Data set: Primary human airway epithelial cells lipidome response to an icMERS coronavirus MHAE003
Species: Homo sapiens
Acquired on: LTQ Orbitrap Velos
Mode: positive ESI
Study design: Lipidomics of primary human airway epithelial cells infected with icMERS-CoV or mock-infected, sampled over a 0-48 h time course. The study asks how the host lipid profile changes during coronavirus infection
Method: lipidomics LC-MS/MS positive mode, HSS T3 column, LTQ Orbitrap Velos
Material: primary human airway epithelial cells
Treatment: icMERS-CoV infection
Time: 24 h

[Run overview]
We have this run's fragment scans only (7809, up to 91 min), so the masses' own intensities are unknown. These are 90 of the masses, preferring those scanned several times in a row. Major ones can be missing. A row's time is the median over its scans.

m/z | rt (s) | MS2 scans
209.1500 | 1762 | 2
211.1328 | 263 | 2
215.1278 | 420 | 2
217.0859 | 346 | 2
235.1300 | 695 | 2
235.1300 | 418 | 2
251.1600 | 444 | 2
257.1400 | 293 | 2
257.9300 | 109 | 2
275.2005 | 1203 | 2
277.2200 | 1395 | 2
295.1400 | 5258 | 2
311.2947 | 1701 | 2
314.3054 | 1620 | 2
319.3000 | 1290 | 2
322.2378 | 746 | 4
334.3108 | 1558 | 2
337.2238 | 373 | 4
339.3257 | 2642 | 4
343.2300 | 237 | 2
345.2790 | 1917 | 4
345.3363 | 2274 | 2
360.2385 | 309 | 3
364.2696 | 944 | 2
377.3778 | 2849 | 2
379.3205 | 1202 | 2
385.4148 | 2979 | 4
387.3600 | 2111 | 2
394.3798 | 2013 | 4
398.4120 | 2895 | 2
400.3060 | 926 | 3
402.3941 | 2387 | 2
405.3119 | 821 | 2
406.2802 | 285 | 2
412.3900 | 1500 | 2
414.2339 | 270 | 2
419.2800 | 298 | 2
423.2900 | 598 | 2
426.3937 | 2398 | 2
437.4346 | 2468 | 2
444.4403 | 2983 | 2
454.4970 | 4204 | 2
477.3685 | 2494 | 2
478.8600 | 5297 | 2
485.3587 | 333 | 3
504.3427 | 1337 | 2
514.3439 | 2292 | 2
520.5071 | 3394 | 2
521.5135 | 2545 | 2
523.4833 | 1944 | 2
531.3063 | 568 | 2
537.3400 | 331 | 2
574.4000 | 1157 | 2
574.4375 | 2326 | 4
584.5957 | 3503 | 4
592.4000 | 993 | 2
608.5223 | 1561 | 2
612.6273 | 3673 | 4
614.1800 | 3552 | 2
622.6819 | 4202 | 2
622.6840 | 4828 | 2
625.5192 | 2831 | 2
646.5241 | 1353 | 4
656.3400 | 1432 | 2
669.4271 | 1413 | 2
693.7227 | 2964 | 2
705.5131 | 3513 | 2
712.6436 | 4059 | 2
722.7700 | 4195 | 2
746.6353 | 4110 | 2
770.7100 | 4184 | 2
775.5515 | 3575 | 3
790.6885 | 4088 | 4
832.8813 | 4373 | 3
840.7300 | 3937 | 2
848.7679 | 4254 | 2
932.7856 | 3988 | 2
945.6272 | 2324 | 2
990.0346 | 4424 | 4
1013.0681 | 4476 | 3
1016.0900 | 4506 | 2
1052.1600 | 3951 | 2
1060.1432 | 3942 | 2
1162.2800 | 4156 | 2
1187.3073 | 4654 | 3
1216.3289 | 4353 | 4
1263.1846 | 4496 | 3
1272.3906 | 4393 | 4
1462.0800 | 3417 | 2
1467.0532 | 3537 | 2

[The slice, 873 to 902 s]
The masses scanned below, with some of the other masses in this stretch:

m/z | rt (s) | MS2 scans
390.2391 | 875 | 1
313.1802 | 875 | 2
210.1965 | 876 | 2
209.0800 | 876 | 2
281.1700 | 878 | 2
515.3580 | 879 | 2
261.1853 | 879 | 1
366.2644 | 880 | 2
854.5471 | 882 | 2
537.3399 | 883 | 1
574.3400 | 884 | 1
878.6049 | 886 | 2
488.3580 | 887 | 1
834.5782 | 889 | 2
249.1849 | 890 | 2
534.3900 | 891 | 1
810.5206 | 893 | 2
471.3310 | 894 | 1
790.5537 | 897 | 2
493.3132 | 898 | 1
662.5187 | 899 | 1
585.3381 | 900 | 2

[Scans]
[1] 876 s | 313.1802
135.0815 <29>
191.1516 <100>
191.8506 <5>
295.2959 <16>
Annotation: The ion is C20H25O3+. This scan alone may not settle the call. Much of the strong signal is not assigned to this ion.

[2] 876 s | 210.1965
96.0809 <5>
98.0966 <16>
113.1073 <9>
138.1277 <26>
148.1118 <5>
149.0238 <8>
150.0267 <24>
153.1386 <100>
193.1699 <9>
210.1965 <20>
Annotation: Ion C12H24N3+, likely [M+H]+ of C12H23N3; structure open. Estimated probability 0.83.
Annotated peaks: 96.0809 C6H10N+ | 98.0966 C6H12N+ | 113.1073 C6H13N2+ | 138.1277 C9H16N+ | 153.1386 C9H17N2+ | 193.1699 C12H21N2+ | 210.1965 C12H24N3+ (precursor)

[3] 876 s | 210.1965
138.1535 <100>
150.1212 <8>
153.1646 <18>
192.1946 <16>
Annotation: The ion is C12H24N3+. This scan alone may not settle the call. Much of the strong signal is not assigned to this ion.

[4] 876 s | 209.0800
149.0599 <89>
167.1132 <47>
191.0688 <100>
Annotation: Ion formula probably C11H13O4+. This scan alone may not settle the call.

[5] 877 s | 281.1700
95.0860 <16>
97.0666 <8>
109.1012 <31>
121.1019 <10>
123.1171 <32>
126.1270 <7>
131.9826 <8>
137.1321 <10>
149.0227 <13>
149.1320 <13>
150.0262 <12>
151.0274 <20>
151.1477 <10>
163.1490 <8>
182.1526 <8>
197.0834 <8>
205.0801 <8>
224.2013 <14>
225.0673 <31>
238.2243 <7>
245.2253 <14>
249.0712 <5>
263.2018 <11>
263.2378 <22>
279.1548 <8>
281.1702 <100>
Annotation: Small ions: 163.1490 C12H19+, 151.1477 C11H19+, 137.1321 C10H17+, 123.1171 C9H15+, 121.1019 C9H13+, 109.1012 C8H13+, 95.0860 C7H11+. Formula: undetermined. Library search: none.

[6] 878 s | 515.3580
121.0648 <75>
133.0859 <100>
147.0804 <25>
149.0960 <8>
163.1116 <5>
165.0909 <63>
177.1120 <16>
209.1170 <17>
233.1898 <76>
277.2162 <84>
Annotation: [M+H]+ of C28H50O8; best candidate, uncertain: CC(C)(C)CC(C)(C)c1ccc(OCCOCCOCCOCCOCCOCCOCCO)cc1. Estimated probability 0.67.
Annotated peaks: 121.0648 C8H9O+ | 147.0804 C10H11O+ | 149.0960 C10H13O+ | 163.1116 C11H15O+ | 165.0909 C10H13O2+ | 209.1170 C12H17O3+ | 233.1898 C16H25O+ | 277.2162 C18H29O2+
Structure candidates for C28H50O8 [M+H]+, most likely first: CC(C)(C)CC(C)(C)c1ccc(OCCOCCOCCOCCOCCOCCOCCO)cc1 (0.67) | CCCCCCCCc1ccc(OCCOCCOCCOCCOCCOCCOCCO)cc1 (0.03) | not listed (0.30)

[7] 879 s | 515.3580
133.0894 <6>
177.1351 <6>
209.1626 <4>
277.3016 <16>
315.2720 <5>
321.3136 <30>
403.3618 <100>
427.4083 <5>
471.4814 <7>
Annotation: The ion is C28H51O8+. This scan alone may not settle the call. Much of the strong signal is not assigned to this ion.

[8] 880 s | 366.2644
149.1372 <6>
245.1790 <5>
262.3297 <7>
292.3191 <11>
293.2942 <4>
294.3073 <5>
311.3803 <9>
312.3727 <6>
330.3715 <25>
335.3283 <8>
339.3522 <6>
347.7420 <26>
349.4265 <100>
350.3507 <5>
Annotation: Ion formula probably C21H36NO4+. This scan alone may not settle the call.

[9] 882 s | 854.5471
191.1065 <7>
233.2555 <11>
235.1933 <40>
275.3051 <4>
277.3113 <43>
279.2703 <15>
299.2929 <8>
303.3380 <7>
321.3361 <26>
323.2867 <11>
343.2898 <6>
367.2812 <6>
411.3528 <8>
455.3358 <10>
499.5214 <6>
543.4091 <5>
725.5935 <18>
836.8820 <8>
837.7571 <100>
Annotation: The ion is C42H80NO16+. This scan alone may not settle the call. Much of the strong signal is not assigned to this ion.

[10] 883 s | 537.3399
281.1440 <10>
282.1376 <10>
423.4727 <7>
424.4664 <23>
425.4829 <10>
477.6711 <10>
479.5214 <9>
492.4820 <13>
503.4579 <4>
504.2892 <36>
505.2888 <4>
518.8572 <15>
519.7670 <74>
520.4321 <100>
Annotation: Elutes with scan 6, and together they fit one molecule, C28H50O8, as [M+H]+ there and [M+Na]+ here. The ion is then C28H50NaO8+.

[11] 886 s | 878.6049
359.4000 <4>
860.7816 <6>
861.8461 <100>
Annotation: The ion is C42H88NO17+. This scan alone may not settle the call. Much of the strong signal is not assigned to this ion.

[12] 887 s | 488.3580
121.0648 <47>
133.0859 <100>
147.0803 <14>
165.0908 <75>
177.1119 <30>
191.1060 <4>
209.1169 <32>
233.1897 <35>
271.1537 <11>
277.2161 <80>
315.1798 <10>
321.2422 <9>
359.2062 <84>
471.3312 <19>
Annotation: [M+NH4]+ of C26H46O7, probably CC(C)(C)CC(C)(C)c1ccc(OCCOCCOCCOCCOCCOCCO)cc1. Estimated probability 0.73.
Annotated peaks: 121.0648 C8H9O+ | 147.0803 C10H11O+ | 165.0908 C10H13O2+ | 191.1060 C12H15O2+ | 209.1169 C12H17O3+ | 233.1897 C16H25O+ | 271.1537 C14H23O5+ | 315.1798 C16H27O6+ | 359.2062 C18H31O7+ | 471.3312 C26H47O7+
Structure candidates for C26H46O7 [M+NH4]+, most likely first: CC(C)(C)CC(C)(C)c1ccc(OCCOCCOCCOCCOCCOCCO)cc1 (0.73) | not listed (0.27)

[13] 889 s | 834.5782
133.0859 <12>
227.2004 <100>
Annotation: [M+NH4]+ of C40H80O16; a weak lead is CCCCCCCCCCCC(=O)OCCOCCOCCOCCOCCOCCOCCOCCOCCOCCOCCOCCOCCOCCO or something close to it. Estimated probability 0.51.
Annotated peaks: 133.0859 C6H13O3+ | 227.2004 C14H27O2+

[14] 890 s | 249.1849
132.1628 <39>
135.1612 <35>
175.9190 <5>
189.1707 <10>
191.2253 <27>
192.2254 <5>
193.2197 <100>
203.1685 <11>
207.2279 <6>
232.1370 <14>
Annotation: The ion is C16H25O2+. This scan alone may not settle the call. Much of the strong signal is not assigned to this ion.

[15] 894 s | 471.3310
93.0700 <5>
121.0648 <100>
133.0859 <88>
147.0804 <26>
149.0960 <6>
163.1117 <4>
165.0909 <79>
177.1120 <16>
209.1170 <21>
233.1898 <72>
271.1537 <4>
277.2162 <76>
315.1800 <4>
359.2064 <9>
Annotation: [M+H]+ of C26H46O7; best candidate, uncertain: CC(C)(C)CC(C)(C)c1ccc(OCCOCCOCCOCCOCCOCCO)cc1. Estimated probability 0.67. Likely class: Benzene and substituted derivatives.
Annotated peaks: 93.0700 C7H9+ | 121.0648 C8H9O+ | 147.0804 C10H11O+ | 149.0960 C10H13O+ | 163.1117 C11H15O+ | 165.0909 C10H13O2+ | 209.1170 C12H17O3+ | 233.1898 C16H25O+ | 271.1537 C14H23O5+ | 277.2162 C18H29O2+ | 315.1800 C16H27O6+ | 359.2064 C18H31O7+
Structure candidates for C26H46O7 [M+H]+, most likely first: CC(C)(C)CC(C)(C)c1ccc(OCCOCCOCCOCCOCCOCCO)cc1 (0.67) | not listed (0.33)

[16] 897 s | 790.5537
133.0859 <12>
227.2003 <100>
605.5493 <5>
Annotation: Ion formula probably C38H80NO15+. This scan alone may not settle the call. Estimated probability 0.57.
Annotated peaks: 133.0859 C6H13O3+ | 227.2003 C14H27O2+
Structure candidates for C38H76O15 [M+NH4]+, most likely first: CCCCCCCCCCCC(=O)OCCOCCOCCOCCOCCOCCOCCOCCOCCOCCOCCOCCOCCO (0.39) | not listed (0.61)

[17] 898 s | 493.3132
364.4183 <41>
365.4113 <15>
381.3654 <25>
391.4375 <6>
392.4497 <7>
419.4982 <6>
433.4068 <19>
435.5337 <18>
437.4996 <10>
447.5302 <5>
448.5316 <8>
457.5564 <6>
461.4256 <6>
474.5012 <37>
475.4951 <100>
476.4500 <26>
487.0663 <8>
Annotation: Elutes with scan 15, and together they fit one molecule, C26H46O7, as [M+H]+ there and [M+Na]+ here. That would make the ion C26H46NaO7+.

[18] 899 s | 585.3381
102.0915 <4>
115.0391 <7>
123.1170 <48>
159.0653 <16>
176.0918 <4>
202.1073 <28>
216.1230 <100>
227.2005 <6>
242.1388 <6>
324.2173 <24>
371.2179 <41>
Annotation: Ion formula probably C29H49N2O10+. Estimated probability 0.58.
Annotated peaks: 102.0915 C5H12NO+ | 115.0391 C5H7O3+ | 123.1170 C9H15+ | 159.0653 C7H11O4+ | 176.0918 C7H14NO4+ | 202.1073 C9H16NO4+ | 216.1230 C10H18NO4+ | 227.2005 C14H27O2+ | 242.1388 C12H20NO4+ | 324.2173 C18H30NO4+ | 371.2179 C18H31N2O6+

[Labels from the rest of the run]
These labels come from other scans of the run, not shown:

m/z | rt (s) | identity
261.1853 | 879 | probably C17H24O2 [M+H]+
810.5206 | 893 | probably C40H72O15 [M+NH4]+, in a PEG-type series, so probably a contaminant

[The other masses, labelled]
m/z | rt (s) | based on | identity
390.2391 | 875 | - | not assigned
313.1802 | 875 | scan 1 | probably C20H25O3+ (the spectrum may be mixed)
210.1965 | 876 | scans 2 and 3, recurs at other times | probably C12H23N3 [M+H]+ (perhaps background, or a peak's tail)
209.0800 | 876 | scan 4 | tentatively C11H13O4+
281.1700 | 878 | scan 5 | not assigned
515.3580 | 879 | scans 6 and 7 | tentatively CC(C)(C)CC(C)(C)c1ccc(OCCOCCOCCOCCOCCOCCOCCO)cc1, C28H50O8 [M+H]+, usually a lab contaminant
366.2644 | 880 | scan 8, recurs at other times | tentatively C21H36NO4+ (perhaps background, or a peak's tail)
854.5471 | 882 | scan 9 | probably C42H80NO16+ (the spectrum may be mixed), in a PEG-type series, so probably a contaminant
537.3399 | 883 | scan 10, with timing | probably [M+Na]+ of the molecule that gives 515.3580 (C28H50O8), usually a lab contaminant
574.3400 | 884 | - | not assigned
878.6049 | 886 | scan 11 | probably C42H88NO17+ (the spectrum may be mixed)
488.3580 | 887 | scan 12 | likely CC(C)(C)CC(C)(C)c1ccc(OCCOCCOCCOCCOCCOCCO)cc1, C26H46O7 [M+NH4]+, usually a lab contaminant
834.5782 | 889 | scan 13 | tentatively CCCCCCCCCCCC(=O)OCCOCCOCCOCCOCCOCCOCCOCCOCCOCCOCCOCCOCCOCCO or an isomer, C40H80O16 [M+NH4]+, usually a lab contaminant
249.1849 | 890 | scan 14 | probably C16H25O2+ (the spectrum may be mixed)
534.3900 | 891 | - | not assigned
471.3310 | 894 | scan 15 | tentatively CC(C)(C)CC(C)(C)c1ccc(OCCOCCOCCOCCOCCOCCO)cc1, C26H46O7 [M+H]+, usually a lab contaminant
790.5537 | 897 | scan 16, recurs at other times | tentatively C38H80NO15+ (perhaps background, or a peak's tail)
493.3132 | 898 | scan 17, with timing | probably [M+Na]+ of the molecule that gives 471.3310 (C26H46O7), usually a lab contaminant
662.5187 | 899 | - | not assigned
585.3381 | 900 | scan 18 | tentatively C29H49N2O10+

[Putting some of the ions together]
- At 879 s, 2 masses probably come from one molecule, tentatively CC(C)(C)CC(C)(C)c1ccc(OCCOCCOCCOCCOCCOCCOCCO)cc1 (C28H50O8), usually a lab contaminant: 515.3580 [M+H]+ and 537.3399 [M+Na]+.
- At 894 s, 2 masses probably come from one molecule, tentatively CC(C)(C)CC(C)(C)c1ccc(OCCOCCOCCOCCOCCOCCO)cc1 (C26H46O7), usually a lab contaminant: 471.3310 [M+H]+ and 493.3132 [M+Na]+.